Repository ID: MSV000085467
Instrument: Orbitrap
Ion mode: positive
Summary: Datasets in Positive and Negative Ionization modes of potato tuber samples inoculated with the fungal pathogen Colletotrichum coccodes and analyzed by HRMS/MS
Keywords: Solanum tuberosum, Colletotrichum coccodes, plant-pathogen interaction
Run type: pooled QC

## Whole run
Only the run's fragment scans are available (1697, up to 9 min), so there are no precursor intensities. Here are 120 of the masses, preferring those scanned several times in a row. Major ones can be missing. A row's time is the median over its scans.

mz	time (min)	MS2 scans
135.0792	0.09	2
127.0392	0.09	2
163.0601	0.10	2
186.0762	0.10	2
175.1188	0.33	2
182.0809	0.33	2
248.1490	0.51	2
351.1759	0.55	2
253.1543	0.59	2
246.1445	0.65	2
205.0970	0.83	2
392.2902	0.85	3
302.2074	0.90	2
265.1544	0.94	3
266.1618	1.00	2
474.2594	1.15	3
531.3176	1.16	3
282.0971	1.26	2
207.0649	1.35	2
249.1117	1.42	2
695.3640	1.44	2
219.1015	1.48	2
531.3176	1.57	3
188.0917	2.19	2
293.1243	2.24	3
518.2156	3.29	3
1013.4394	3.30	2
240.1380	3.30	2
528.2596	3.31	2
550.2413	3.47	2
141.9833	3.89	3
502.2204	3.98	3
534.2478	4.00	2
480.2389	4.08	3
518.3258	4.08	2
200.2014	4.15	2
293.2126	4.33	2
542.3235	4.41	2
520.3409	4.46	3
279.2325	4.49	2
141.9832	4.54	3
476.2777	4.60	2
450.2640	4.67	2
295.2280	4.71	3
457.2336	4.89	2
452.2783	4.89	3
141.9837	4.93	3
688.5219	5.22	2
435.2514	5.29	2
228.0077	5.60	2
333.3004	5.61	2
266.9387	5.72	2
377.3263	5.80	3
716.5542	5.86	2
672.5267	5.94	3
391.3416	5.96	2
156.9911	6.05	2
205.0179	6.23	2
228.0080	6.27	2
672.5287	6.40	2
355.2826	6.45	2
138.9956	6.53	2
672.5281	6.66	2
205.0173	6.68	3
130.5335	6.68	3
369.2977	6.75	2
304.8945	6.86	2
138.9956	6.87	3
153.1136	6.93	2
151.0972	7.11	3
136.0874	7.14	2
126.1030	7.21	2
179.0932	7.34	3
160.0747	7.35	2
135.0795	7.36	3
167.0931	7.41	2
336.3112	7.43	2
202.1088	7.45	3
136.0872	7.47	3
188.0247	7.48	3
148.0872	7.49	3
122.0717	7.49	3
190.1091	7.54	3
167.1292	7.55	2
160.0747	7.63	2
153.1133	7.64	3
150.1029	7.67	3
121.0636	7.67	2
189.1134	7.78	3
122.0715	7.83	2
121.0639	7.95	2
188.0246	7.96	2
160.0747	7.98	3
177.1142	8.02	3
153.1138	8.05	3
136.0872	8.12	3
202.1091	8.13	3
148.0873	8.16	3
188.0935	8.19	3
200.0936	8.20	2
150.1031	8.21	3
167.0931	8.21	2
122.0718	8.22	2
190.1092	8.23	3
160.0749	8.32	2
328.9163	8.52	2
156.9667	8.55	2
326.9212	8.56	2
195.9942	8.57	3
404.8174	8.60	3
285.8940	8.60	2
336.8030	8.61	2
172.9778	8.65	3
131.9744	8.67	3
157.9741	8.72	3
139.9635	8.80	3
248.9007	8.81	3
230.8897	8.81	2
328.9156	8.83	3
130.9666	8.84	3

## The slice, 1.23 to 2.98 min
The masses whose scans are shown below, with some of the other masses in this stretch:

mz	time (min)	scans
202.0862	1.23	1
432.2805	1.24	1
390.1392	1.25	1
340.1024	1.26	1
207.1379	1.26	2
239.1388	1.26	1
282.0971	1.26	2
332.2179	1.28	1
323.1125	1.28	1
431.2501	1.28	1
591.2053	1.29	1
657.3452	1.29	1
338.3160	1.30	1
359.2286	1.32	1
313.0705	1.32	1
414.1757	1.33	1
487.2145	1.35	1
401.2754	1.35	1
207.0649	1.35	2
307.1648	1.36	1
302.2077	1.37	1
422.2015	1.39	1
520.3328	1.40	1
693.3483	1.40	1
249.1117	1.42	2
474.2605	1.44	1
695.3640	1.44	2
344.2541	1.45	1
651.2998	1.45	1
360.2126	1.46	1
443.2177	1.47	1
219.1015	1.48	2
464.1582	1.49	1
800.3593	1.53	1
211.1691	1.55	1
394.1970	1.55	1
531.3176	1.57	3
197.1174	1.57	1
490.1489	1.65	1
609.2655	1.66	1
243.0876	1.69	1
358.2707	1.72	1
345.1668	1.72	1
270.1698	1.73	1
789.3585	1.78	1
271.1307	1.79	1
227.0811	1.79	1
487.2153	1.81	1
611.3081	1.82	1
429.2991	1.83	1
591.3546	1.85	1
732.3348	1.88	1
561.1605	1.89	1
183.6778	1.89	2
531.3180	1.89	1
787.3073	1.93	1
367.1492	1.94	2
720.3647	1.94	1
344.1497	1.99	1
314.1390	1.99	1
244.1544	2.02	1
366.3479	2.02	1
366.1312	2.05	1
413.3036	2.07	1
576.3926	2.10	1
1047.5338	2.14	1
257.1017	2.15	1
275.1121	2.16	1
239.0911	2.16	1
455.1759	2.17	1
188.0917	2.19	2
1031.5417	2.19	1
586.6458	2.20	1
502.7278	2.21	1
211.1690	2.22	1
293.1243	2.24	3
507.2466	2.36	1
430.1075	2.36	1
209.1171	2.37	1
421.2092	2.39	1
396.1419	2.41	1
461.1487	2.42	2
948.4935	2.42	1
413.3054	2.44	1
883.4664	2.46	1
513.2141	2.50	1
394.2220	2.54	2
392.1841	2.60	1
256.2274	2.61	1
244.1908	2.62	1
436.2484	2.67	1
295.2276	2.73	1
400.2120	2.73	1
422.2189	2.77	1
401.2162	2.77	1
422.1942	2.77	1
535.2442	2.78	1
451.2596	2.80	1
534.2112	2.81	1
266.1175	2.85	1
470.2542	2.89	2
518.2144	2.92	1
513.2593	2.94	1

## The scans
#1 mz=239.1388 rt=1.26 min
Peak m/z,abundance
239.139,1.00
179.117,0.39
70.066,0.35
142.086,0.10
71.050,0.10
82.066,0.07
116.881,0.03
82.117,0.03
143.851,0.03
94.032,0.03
Likely formula C12H18N2O3 ([M+H]+, ion C12H19N2O3+). Estimated probability 0.77.
Peak assignments:
239.139 = C12H19N2O3+ precursor
179.117 = C10H15N2O+
142.086 = C7H12NO2+
82.066 = C5H8N+
71.050 = C4H7O+
70.066 = C4H8N+
Structure candidates for C12H18N2O3 [M+H]+, most likely first:
COC(=O)C1CCCC2N3CCCC3C(=O)N12, p=0.14
other, p=0.86

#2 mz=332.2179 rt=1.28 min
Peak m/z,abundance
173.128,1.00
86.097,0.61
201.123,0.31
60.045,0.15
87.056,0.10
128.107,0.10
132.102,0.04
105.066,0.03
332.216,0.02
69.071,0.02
Likely formula C15H29N3O5 ([M+H]+, ion C15H30N3O5+). Estimated probability 1.00. Likely class: Carboxylic acids and derivatives.
Peak assignments:
332.216 = C15H30N3O5+ precursor
201.123 = C9H17N2O3+
173.128 = C8H17N2O2+
132.102 = C6H14NO2+
128.107 = C7H14NO+
87.056 = C3H7N2O+
86.097 = C5H12N+
60.045 = C2H6NO+
Structure candidates for C15H29N3O5 [M+H]+, most likely first:
Ser-Ile-Ile, CCC(C)C(NC(=O)C(NC(=O)C(N)CO)C(C)CC)C(=O)O, p=0.16
Ser-Ile-Leu, CCC(C)C(NC(=O)C(N)CO)C(=O)NC(CC(C)C)C(=O)O, p=0.10
Ser-Leu-Leu, CC(C)CC(NC(=O)C(CC(C)C)NC(=O)C(N)CO)C(=O)O, p=0.04
Ser-Leu-Ile, CCC(C)C(NC(=O)C(CC(C)C)NC(=O)C(N)CO)C(=O)O, p=0.04
other, p=0.66

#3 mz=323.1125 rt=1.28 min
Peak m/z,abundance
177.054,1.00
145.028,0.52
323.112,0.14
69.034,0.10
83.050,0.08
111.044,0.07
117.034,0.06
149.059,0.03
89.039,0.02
Tentatively COc1cc(C=CC(=O)OC2C(C)OC(O)C(O)C2O)ccc1O or a related isomer (C16H20O8, [M+H-H2O]+). Estimated probability 0.52. Likely class: Cinnamic acids and derivatives.
Peak assignments:
323.112 = C16H19O7+ precursor
177.054 = C10H9O3+
145.028 = C9H5O2+
117.034 = C8H5O+
111.044 = C6H7O2+
83.050 = C5H7O+
69.034 = C4H5O+
Structure candidates for C16H20O8 [M+H-H2O]+, most likely first:
COc1cc(C=CC(=O)OC2C(C)OC(O)C(O)C2O)ccc1O, p=0.40
COc1cc(C=CC(=O)OC2C(O)C(C)OC(O)C2O)ccc1O, p=0.06
COc1cc(C=CC(=O)OC2C(O)OC(C)C(O)C2O)ccc1O, p=0.06
other, p=0.48

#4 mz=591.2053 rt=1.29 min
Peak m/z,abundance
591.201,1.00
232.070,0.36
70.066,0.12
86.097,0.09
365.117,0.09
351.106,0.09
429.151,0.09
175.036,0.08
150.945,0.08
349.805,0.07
Losses from the precursor: C6H10O5 to 429.151. Low-mass fragments fit 86.097 C5H12N+, 70.066 C4H8N+. Often a marker: 86.097 (leucine or isoleucine immonium), 70.066 (proline immonium); isomers are possible. No confident formula. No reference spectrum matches.

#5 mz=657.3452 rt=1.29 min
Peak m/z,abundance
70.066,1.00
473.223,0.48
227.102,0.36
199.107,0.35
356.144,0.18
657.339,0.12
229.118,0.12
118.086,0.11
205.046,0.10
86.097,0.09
Tentatively CC(C)CC(NC(=O)C(C)N)C(=O)N1CCCC1C(=O)NC(CCC(=O)O)C(=O)NC(CCC(=O)O)C(=O)NC(C(=O)O)C(C)C or a related isomer (C29H48N6O11, [M+H]+). Estimated probability 0.52. Likely class: Polypeptides.
Peak assignments:
657.339 = C29H49N6O11+ precursor
473.223 = C20H33N4O9+
229.118 = C10H17N2O4+
227.102 = C10H15N2O4+
199.107 = C9H15N2O3+
118.086 = C5H12NO2+
86.097 = C5H12N+
70.066 = C4H8N+

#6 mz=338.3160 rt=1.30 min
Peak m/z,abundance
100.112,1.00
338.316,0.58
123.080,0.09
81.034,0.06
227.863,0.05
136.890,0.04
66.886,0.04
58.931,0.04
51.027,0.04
Likely formula C20H39N3O ([M+H]+, ion C20H40N3O+). Estimated probability 0.83.
Peak assignments:
338.316 = C20H40N3O+ precursor
123.080 = C8H11O+
100.112 = C6H14N+
81.034 = C5H5O+
Structure candidates for C20H39N3O [M+H]+, most likely first:
CCCC=CC=CC(=O)N(CCCCN(C)C)CCCCN(C)C (in silico), p=0.16
other, p=0.84

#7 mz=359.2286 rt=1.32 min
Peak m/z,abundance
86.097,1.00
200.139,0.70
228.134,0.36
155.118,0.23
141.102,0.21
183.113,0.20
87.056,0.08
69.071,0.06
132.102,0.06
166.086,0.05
Tentatively Asn-Leu-Ile, CCC(C)C(NC(=O)C(CC(C)C)NC(=O)C(N)CC(N)=O)C(=O)O or a related isomer (C16H30N4O5, [M+H]+). Estimated probability 0.52.
Peak assignments:
228.134 = C10H18N3O3+
200.139 = C9H18N3O2+
183.113 = C9H15N2O2+
166.086 = C9H12NO2+
155.118 = C8H15N2O+
141.102 = C7H13N2O+
132.102 = C6H14NO2+
87.056 = C3H7N2O+
86.097 = C5H12N+
69.071 = C5H9+

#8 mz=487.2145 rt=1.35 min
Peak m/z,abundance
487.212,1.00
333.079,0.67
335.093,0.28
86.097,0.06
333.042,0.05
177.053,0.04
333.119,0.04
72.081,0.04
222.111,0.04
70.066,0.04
Low-mass fragments fit 86.097 C5H12N+, 72.081 C4H10N+, 70.066 C4H8N+. No confident formula. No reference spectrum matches.

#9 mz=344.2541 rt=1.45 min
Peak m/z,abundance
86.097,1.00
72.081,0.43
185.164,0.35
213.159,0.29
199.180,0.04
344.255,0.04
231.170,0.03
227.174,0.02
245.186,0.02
Likely formula C17H33N3O4 ([M+H]+, ion C17H34N3O4+). Estimated probability 0.99. Likely class: Polypeptides.
Peak assignments:
344.255 = C17H34N3O4+ precursor
213.159 = C11H21N2O2+
199.180 = C11H23N2O+
185.164 = C10H21N2O+
86.097 = C5H12N+
72.081 = C4H10N+
Structure candidates for C17H33N3O4 [M+H]+, most likely first:
Val-Ile-Ile, CCC(C)C(NC(=O)C(NC(=O)C(N)C(C)C)C(C)CC)C(=O)O, p=0.06
Val-Ile-Leu, CCC(C)C(NC(=O)C(N)C(C)C)C(=O)NC(CC(C)C)C(=O)O, p=0.04
Val-Leu-Ile, CCC(C)C(NC(=O)C(CC(C)C)NC(=O)C(N)C(C)C)C(=O)O, p=0.03
other, p=0.87

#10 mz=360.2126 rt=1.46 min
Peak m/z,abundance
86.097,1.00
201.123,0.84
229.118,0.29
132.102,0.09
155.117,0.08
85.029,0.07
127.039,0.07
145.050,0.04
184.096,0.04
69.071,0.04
Tentatively Asp-Ile-Ile, CCC(C)C(NC(=O)C(NC(=O)C(N)CC(=O)O)C(C)CC)C(=O)O or a related isomer (C16H29N3O6, [M+H]+). Estimated probability 0.51.
Peak assignments:
229.118 = C10H17N2O4+
201.123 = C9H17N2O3+
184.096 = C9H14NO3+
155.117 = C8H15N2O+
145.050 = C6H9O4+
132.102 = C6H14NO2+
127.039 = C6H7O3+
86.097 = C5H12N+
85.029 = C4H5O2+

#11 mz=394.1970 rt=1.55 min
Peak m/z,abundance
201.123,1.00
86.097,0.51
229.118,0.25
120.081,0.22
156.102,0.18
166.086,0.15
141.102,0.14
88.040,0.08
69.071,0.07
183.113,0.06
Tentatively Asp-Ile-Phe, CCC(C)C(NC(=O)C(N)CC(=O)O)C(=O)NC(Cc1ccccc1)C(=O)O or a related isomer (C19H27N3O6, [M+H]+). Estimated probability 0.52. Likely class: Polypeptides.
Peak assignments:
229.118 = C10H17N2O4+
201.123 = C9H17N2O3+
183.113 = C9H15N2O2+
166.086 = C9H12NO2+
156.102 = C8H14NO2+
141.102 = C7H13N2O+
120.081 = C8H10N+
88.040 = C3H6NO2+
86.097 = C5H12N+
69.071 = C5H9+

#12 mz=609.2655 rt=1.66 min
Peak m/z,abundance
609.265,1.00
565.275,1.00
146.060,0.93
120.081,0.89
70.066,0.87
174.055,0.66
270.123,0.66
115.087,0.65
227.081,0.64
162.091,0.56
Likely formula C30H36N6O8 ([M+H]+, ion C30H37N6O8+). Estimated probability 0.78.
Peak assignments:
609.265 = C30H37N6O8+ precursor
565.275 = C29H37N6O6+
270.123 = C15H16N3O2+
227.081 = C13H11N2O2+
174.055 = C10H8NO2+
162.091 = C10H12NO+
146.060 = C9H8NO+
120.081 = C8H10N+
115.087 = C5H11N2O+
70.066 = C4H8N+

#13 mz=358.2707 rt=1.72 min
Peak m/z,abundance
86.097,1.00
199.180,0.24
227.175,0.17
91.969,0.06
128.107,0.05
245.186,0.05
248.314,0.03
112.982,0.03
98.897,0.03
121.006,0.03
Likely formula C18H35N3O4 ([M+H]+, ion C18H36N3O4+). Estimated probability 0.97.
Peak assignments:
245.186 = C12H25N2O3+
227.175 = C12H23N2O2+
199.180 = C11H23N2O+
128.107 = C7H14NO+
86.097 = C5H12N+
Structure candidates for C18H35N3O4 [M+H]+, most likely first:
Leu-leu-leu, CC(C)CC(N)C(=O)NC(CC(C)C)C(=O)NC(CC(C)C)C(=O)O, p=0.15
Ile-Ile-Ile, CCC(C)C(N)C(=O)NC(C(=O)NC(C(=O)O)C(C)CC)C(C)CC, p=0.04
other, p=0.81

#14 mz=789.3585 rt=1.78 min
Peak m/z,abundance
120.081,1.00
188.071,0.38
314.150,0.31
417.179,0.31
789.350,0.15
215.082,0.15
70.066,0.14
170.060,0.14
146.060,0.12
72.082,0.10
Low-mass fragments fit 120.081 C8H10N+, 72.082 C4H10N+. Often a marker: 120.081 (phenylalanine immonium); isomers are possible. No confident formula. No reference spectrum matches.

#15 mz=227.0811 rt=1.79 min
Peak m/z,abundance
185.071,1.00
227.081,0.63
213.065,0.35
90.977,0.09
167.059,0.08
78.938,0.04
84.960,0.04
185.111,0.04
[M+H]+ of C13H10N2O2; best candidate, uncertain: methyl 9H-pyrido[3,4-b]indole-3-carboxylate, COC(=O)c1cc2c(cn1)[nH]c1ccccc12. Estimated probability 0.63.
Peak assignments:
227.081 = C13H11N2O2+ precursor
213.065 = C12H9N2O2+
185.071 = C11H9N2O+
Structure candidates for C13H10N2O2 [M+H]+, most likely first:
methyl 9H-pyrido[3,4-b]indole-3-carboxylate, COC(=O)c1cc2c(cn1)[nH]c1ccccc12, p=0.63
COC(=O)c1nccc2c1[nH]c1ccccc12, p=0.12
other, p=0.25

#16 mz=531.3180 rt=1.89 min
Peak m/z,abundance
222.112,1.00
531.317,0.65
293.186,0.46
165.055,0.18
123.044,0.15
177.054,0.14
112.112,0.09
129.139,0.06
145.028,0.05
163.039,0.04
[M+H]+ of C28H42N4O6, probably Kukoamine A, O=C(CCc1ccc(O)c(O)c1)NCCCNCCCCNCCCNC(=O)CCc1ccc(O)c(O)c1. Estimated probability 0.81. Likely class: Phenols.
Peak assignments:
531.317 = C28H43N4O6+ precursor
293.186 = C16H25N2O3+
222.112 = C12H16NO3+
177.054 = C10H9O3+
165.055 = C9H9O3+
163.039 = C9H7O3+
145.028 = C9H5O2+
129.139 = C7H17N2+
123.044 = C7H7O2+
112.112 = C7H14N+
Structure candidates for C28H42N4O6 [M+H]+, most likely first:
Kukoamine A, O=C(CCc1ccc(O)c(O)c1)NCCCNCCCCNCCCNC(=O)CCc1ccc(O)c(O)c1, p=0.81
Kukoamine B, NCCCN(CCCCNCCCNC(=O)CCc1ccc(O)c(O)c1)C(=O)CCc1ccc(O)c(O)c1, p=0.14
other, p=0.05

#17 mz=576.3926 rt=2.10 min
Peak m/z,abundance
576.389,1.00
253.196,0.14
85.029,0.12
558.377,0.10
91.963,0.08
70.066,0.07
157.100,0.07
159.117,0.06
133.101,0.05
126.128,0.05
Ion formula probably C33H54NO7+. A better scan would help confirm this. Estimated probability 0.73.
Peak assignments:
576.389 = C33H54NO7+ precursor
558.377 = C33H52NO6+
253.196 = C19H25+
159.117 = C12H15+
133.101 = C10H13+
126.128 = C8H16N+
85.029 = C4H5O2+
70.066 = C4H8N+
Structure candidates for C33H53NO7 [M+H]+, most likely first:
3beta-{O-glucopyranosyloxy}-22alphaN-spirosol-5-ene, CC1CCC2(NC1)OC1CC3C4CC=C5CC(OC6OC(CO)C(O)C(O)C6O)CCC5(C)C4CCC3(C)C1C2C, p=0.25
other, p=0.75

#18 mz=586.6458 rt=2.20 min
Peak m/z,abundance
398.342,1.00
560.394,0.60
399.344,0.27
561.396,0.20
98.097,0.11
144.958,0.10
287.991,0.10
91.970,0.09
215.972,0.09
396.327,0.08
Low-mass fragments fit 98.097 C6H12N+. No confident formula. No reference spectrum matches.

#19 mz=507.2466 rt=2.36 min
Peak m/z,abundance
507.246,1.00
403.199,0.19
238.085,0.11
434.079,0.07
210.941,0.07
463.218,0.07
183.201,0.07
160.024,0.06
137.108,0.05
Likely formula C27H36N2O6 ([M+Na]+, ion C27H36N2NaO6+). Another ion of the same compound would help confirm this. Estimated probability 0.75.
Peak assignments:
507.246 = C27H36N2NaO6+ precursor
403.199 = C23H28N2NaO3+
238.085 = C13H13NNaO2+
160.024 = C5H6NO5+
137.108 = C8H13N2+

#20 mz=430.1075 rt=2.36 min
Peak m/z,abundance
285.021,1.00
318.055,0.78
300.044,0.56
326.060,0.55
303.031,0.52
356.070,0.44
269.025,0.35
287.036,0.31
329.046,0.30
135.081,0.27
Low-mass fragments fit 135.081 C9H11O+. Formula candidates: C20H20N3O6S+ 0.19. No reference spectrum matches.

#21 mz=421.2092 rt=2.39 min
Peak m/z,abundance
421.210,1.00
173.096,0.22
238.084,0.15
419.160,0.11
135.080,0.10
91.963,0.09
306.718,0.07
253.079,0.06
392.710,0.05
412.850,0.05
Ion formula probably C23H30N2NaO4+. Another ion of the same compound would help confirm this.

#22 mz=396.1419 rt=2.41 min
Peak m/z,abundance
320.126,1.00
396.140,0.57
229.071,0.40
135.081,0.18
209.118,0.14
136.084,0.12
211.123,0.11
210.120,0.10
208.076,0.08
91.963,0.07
Likely formula C20H23NO6 ([M+Na]+, ion C20H23NNaO6+). Another ion of the same compound would help confirm this. Estimated probability 0.73.
Peak assignments:
396.140 = C20H23NNaO6+ precursor
320.126 = C18H19NNaO3+
229.071 = C10H13O6+
209.118 = C12H17O3+
208.076 = C14H10NO+
135.081 = C9H11O+

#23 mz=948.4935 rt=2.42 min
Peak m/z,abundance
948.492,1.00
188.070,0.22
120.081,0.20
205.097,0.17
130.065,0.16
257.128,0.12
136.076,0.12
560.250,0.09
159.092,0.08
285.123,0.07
Likely formula C47H75NO17 ([M+Na]+, ion C47H75NNaO17+). Estimated probability 0.77. Likely class: Steroids and steroid derivatives. Another ion of the same compound would help confirm this.
Peak assignments:
948.492 = C47H75NNaO17+ precursor
188.070 = C11H10NO2+
136.076 = C8H10NO+
130.065 = C9H8N+
120.081 = C8H10N+

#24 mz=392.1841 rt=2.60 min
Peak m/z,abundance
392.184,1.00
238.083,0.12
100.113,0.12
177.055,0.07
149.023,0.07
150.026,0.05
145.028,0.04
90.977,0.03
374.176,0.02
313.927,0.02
Ion formula probably C22H27NNaO4+. A better scan would help confirm this. Estimated probability 0.86.
Peak assignments:
392.184 = C22H27NNaO4+ precursor
238.083 = C13H13NNaO2+
177.055 = C10H9O3+
149.023 = C8H5O3+
145.028 = C9H5O2+
100.113 = C6H14N+

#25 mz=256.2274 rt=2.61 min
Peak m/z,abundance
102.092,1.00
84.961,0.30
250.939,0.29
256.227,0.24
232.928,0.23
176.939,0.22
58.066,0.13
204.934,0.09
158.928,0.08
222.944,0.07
Likely formula C15H29NO2 ([M+H]+, ion C15H30NO2+). Estimated probability 0.95. Likely class: Organooxygen compounds.
Peak assignments:
256.227 = C15H30NO2+ precursor
102.092 = C5H12NO+
58.066 = C3H8N+
Structure candidates for C15H29NO2 [M+H]+, most likely first:
CN(C)CC1COC2(CCC(C(C)(C)C)CC2)O1, p=0.18
CCNCC1COC2(CCC(C(C)(C)C)CC2)O1, p=0.16
other, p=0.66

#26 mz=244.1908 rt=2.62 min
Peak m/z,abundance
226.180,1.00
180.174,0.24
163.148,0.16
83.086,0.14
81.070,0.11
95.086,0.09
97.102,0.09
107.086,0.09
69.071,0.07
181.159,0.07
Likely formula C13H25NO3 ([M+H]+, ion C13H26NO3+). Estimated probability 0.98.
Peak assignments:
226.180 = C13H24NO2+
181.159 = C12H21O+
180.174 = C12H22N+
163.148 = C12H19+
107.086 = C8H11+
97.102 = C7H13+
95.086 = C7H11+
83.086 = C6H11+
81.070 = C6H9+
69.071 = C5H9+
Structure candidates for C13H25NO3 [M+H]+, most likely first:
13-amino-13-oxotridecanoic acid, NC(=O)CCCCCCCCCCCC(=O)O (in silico), p=0.21
other, p=0.79

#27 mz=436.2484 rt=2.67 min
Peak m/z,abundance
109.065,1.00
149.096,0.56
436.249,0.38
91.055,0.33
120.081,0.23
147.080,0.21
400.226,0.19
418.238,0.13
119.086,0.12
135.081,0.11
The ion is C27H34NO4+. Estimated probability 1.00.
Peak assignments:
436.249 = C27H34NO4+ precursor
418.238 = C27H32NO3+
400.226 = C27H30NO2+
149.096 = C10H13O+
147.080 = C10H11O+
135.081 = C9H11O+
120.081 = C8H10N+
119.086 = C9H11+
109.065 = C7H9O+
91.055 = C7H7+

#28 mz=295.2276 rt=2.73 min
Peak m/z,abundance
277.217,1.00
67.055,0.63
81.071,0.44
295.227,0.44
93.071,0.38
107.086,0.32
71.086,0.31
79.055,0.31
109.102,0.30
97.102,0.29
The ion is C18H31O3+. Estimated probability 1.00.
Peak assignments:
295.227 = C18H31O3+ precursor
277.217 = C18H29O2+
109.102 = C8H13+
107.086 = C8H11+
97.102 = C7H13+
93.071 = C7H9+
81.071 = C6H9+
79.055 = C6H7+
71.086 = C5H11+
67.055 = C5H7+

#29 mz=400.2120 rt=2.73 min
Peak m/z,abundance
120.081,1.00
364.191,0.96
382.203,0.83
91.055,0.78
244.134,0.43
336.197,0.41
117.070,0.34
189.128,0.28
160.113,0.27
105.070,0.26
The ion is C23H30NO5+. Estimated probability 0.99.
Peak assignments:
382.203 = C23H28NO4+
364.191 = C23H26NO3+
336.197 = C22H26NO2+
244.134 = C15H18NO2+
189.128 = C13H17O+
160.113 = C11H14N+
120.081 = C8H10N+
117.070 = C9H9+
105.070 = C8H9+
91.055 = C7H7+

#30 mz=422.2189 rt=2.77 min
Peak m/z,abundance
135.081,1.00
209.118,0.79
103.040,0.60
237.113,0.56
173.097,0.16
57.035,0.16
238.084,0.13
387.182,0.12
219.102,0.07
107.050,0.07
Likely formula C22H28O7 ([M+NH4]+, ion C22H32NO7+). Estimated probability 0.99. Likely class: Benzene and substituted derivatives.
Peak assignments:
387.182 = C22H27O6+
238.084 = C12H14O5+•
237.113 = C13H17O4+
219.102 = C13H15O3+
209.118 = C12H17O3+
173.097 = C12H13O+
135.081 = C9H11O+
107.050 = C7H7O+
103.040 = C4H7O3+
Structure candidates for C22H28O7 [M+NH4]+, most likely first:
CC(C)(c1ccc(OCC(O)CO)cc1)c1ccc(OCC(O)COC=O)cc1 (in silico), p=0.19
CC(C)(c1ccc(OCC(O)CO)cc1)c1ccc(OCC(CO)OC=O)cc1 (in silico), p=0.03
other, p=0.78

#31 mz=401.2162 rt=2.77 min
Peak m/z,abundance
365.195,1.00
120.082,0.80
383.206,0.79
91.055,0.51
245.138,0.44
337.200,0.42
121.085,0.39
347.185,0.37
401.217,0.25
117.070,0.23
Losses from the precursor: H2O to 383.206, 2 H2O to 365.195, 3 H2O to 347.185, CH2O2 + H2O to 337.200. Low-mass fragments fit 120.082 C8H10N+, 117.070 C9H9+, 91.055 C7H7+. Often a marker: 120.082 (phenylalanine immonium), 91.055 (benzyl or tropylium); isomers are possible. Formula candidates: C19H30N4NaO4+ 0.09. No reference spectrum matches.

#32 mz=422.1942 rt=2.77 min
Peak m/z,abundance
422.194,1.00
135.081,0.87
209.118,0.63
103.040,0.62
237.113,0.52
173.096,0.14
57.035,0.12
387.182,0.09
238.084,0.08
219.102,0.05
The ion is C23H29NNaO5+. Another ion of the same compound would help confirm this. Estimated probability 0.96.
Peak assignments:
422.194 = C23H29NNaO5+ precursor
238.084 = C13H13NNaO2+
237.113 = C13H17O4+
219.102 = C13H15O3+
209.118 = C12H17O3+
173.096 = C12H13O+
135.081 = C9H11O+
103.040 = C4H7O3+

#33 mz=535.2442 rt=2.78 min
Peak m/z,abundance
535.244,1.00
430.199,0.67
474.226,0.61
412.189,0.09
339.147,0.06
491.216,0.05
Formula candidates: C30H35N2O7+ 0.16. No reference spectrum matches.

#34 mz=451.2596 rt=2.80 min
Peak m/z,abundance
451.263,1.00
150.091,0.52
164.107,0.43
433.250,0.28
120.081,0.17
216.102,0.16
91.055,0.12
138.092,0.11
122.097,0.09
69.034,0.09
Losses from the precursor: H2O to 433.250. Formula candidates: C27H35N2O4+ 0.89. Top candidate: [M+H]+ of C27H34N2O4. If C27H35N2O4+: fragments: 433.250 C27H33N2O3+, 216.102 C13H14NO2+, 164.107 C10H14NO+, 150.091 C9H12NO+, 138.092 C8H12NO+, 122.097 C8H12N+, 120.081 C8H10N+, 91.055 C7H7+, 69.034 C4H5O+. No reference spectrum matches.

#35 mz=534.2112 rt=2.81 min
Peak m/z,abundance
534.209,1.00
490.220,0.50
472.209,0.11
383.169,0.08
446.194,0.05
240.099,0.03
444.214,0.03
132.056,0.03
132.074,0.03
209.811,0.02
Likely formula C28H33NO8 ([M+Na]+, ion C28H33NNaO8+). Estimated probability 0.91.
Peak assignments:
534.209 = C28H33NNaO8+ precursor
490.220 = C27H33NNaO6+
472.209 = C27H31NNaO5+
444.214 = C26H31NNaO4+
240.099 = C13H15NNaO2+
Structure candidates for C28H33NO8 [M+Na]+, most likely first:
Scoparasin C, CC1CC=CC2C3OC3(C)C(C)C3C(Cc4ccc(O)cc4)NC(=O)C23OC(=O)OC=CC(C)(O)C1=O, p=0.19
other, p=0.81

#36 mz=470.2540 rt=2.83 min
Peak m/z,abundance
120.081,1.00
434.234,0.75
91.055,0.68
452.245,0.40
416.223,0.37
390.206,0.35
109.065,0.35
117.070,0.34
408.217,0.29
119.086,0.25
The ion is C27H36NO6+. Estimated probability 0.99.
Peak assignments:
452.245 = C27H34NO5+
434.234 = C27H32NO4+
416.223 = C27H30NO3+
408.217 = C25H30NO4+
390.206 = C25H28NO3+
120.081 = C8H10N+
119.086 = C9H11+
117.070 = C9H9+
109.065 = C7H9O+
91.055 = C7H7+

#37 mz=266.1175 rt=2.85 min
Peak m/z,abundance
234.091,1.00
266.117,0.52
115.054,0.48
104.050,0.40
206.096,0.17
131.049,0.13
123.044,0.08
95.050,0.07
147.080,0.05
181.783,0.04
The ion is C17H16NO2+. Estimated probability 1.00.
Peak assignments:
266.117 = C17H16NO2+ precursor
234.091 = C16H12NO+
206.096 = C15H12N+
147.080 = C10H11O+
131.049 = C9H7O+
123.044 = C7H7O2+
115.054 = C9H7+
104.050 = C7H6N+
95.050 = C6H7O+

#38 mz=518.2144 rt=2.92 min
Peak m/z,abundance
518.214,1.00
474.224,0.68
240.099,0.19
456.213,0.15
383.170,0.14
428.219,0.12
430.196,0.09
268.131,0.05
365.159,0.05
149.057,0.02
Likely formula C28H33NO7 ([M+Na]+, ion C28H33NNaO7+). Estimated probability 0.98. Likely class: Cytochalasans.
Peak assignments:
518.214 = C28H33NNaO7+ precursor
474.224 = C27H33NNaO5+
456.213 = C27H31NNaO4+
428.219 = C26H31NNaO3+
383.170 = C20H26NNaO5+•
365.159 = C19H25O7+
268.131 = C15H19NNaO2+
240.099 = C13H15NNaO2+

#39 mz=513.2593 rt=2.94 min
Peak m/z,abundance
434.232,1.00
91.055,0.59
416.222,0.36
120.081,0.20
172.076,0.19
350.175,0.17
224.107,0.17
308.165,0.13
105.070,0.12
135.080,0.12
Appears at about the same time as scan 38, and together they fit one molecule, C28H33NO7, as [M+Na]+ there and [M+NH4]+ here. The ion is then C28H37N2O7+.
Peak assignments:
434.232 = C27H32NO4+
416.222 = C27H30NO3+
350.175 = C22H24NO3+
308.165 = C20H22NO2+
224.107 = C15H14NO+
172.076 = C11H10NO+
135.080 = C9H11O+
120.081 = C8H10N+
105.070 = C8H9+
91.055 = C7H7+
Structure candidates for C28H33NO7 [M+NH4]+, most likely first:
CC1=C(C)C2C(Cc3ccccc3)NC(=O)C23OC(=O)OC=CC(C)(O)C(=O)C(C)CC=CC3C1O, p=0.08
Cytochalasine, CC1CC=CC2C3OC3(C)C(C)C3C(Cc4ccccc4)NC(=O)C23OC(=O)OC=CC(C)(O)C1=O, p=0.07
other, p=0.85

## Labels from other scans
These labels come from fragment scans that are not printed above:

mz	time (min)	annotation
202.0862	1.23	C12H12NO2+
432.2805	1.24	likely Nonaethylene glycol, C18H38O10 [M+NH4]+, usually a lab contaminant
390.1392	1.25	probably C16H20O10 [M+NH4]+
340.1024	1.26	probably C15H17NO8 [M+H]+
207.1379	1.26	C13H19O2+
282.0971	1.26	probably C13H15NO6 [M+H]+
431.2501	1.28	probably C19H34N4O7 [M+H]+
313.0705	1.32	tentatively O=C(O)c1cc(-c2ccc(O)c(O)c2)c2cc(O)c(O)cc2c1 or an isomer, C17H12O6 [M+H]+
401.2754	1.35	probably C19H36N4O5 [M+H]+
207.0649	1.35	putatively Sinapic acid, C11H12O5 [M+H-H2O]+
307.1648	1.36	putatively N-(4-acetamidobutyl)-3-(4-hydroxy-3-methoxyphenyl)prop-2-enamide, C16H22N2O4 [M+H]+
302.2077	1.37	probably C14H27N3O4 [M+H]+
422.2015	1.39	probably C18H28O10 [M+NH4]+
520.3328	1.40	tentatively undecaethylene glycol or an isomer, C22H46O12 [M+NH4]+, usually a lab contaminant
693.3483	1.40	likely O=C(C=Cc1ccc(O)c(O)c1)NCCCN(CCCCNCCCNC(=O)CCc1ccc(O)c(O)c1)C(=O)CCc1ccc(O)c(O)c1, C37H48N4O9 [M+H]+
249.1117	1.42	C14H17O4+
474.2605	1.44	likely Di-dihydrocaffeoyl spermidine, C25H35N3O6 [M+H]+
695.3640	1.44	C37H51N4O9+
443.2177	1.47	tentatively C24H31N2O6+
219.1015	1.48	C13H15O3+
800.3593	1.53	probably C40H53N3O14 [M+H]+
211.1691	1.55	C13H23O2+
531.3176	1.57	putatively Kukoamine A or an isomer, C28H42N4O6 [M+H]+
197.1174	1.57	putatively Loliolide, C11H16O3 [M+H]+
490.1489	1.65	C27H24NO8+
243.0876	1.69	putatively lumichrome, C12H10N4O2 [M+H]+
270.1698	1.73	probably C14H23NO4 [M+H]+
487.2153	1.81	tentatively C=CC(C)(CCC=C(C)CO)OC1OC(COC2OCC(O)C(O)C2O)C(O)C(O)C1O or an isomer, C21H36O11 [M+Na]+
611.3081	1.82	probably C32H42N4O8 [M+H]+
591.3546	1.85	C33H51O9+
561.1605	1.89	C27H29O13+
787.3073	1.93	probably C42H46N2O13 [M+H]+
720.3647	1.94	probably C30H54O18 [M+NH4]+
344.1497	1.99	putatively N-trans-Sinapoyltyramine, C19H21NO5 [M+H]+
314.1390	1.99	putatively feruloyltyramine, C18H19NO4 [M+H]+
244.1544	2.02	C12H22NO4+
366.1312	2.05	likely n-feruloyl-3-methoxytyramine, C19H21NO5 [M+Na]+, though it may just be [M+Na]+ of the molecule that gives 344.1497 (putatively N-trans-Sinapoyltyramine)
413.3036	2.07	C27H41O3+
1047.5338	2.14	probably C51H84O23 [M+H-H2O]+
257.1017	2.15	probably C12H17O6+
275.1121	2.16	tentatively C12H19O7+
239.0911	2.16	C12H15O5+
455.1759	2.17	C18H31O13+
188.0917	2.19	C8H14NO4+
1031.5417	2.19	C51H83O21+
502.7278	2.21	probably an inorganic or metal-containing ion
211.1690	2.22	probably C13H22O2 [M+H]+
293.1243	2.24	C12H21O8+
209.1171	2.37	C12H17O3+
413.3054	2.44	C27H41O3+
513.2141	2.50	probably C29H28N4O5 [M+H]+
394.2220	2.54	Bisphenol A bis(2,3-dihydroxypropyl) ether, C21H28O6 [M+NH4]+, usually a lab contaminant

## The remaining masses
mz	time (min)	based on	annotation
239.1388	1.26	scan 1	probably C12H18N2O3 [M+H]+
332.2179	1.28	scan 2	probably C15H29N3O5 [M+H]+
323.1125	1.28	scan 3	tentatively COc1cc(C=CC(=O)OC2C(C)OC(O)C(O)C2O)ccc1O or an isomer, C16H20O8 [M+H-H2O]+
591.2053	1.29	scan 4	unknown
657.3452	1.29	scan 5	tentatively CC(C)CC(NC(=O)C(C)N)C(=O)N1CCCC1C(=O)NC(CCC(=O)O)C(=O)NC(CCC(=O)O)C(=O)NC(C(=O)O)C(C)C or an isomer, C29H48N6O11 [M+H]+
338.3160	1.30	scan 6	probably C20H39N3O [M+H]+
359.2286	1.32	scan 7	tentatively Asn-Leu-Ile or an isomer, C16H30N4O5 [M+H]+
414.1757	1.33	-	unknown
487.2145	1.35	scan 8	unknown
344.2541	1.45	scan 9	probably C17H33N3O4 [M+H]+
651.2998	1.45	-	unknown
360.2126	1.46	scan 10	tentatively Asp-Ile-Ile or an isomer, C16H29N3O6 [M+H]+
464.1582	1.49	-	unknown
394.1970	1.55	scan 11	tentatively Asp-Ile-Phe or an isomer, C19H27N3O6 [M+H]+
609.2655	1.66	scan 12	probably C30H36N6O8 [M+H]+
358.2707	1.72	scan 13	probably C18H35N3O4 [M+H]+
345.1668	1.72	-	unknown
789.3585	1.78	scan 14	unknown
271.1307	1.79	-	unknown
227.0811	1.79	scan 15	tentatively methyl 9H-pyrido[3,4-b]indole-3-carboxylate, C13H10N2O2 [M+H]+
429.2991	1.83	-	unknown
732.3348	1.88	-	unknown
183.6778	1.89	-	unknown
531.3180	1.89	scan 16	likely Kukoamine A, C28H42N4O6 [M+H]+
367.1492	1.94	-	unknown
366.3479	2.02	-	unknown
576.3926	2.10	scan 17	tentatively C33H54NO7+
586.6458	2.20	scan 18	unknown
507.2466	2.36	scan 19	probably C27H36N2O6 [M+Na]+
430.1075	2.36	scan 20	unknown
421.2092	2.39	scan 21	tentatively C23H30N2NaO4+
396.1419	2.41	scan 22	probably C20H23NO6 [M+Na]+
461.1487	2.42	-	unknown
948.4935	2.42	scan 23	probably C47H75NO17 [M+Na]+
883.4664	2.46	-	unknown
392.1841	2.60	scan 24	tentatively C22H27NNaO4+
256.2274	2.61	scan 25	probably C15H29NO2 [M+H]+
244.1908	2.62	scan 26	probably C13H25NO3 [M+H]+
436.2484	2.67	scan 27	C27H34NO4+
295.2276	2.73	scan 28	C18H31O3+
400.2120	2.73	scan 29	C23H30NO5+
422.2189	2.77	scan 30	probably C22H28O7 [M+NH4]+
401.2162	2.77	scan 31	unknown
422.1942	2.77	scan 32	probably C23H29NNaO5+
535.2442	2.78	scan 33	unknown
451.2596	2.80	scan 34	unknown
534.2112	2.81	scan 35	probably C28H33NO8 [M+Na]+
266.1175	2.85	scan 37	C17H16NO2+
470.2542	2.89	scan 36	C27H36NO6+
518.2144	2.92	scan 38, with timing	probably [M+Na]+ of the molecule that gives 513.2593 (C28H33NO7)
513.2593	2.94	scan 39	probably C28H33NO7 [M+NH4]+

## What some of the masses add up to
- At 2.94 min, 2 masses probably come from one molecule, C28H33NO7: 513.2593 [M+NH4]+ and 518.2144 [M+Na]+.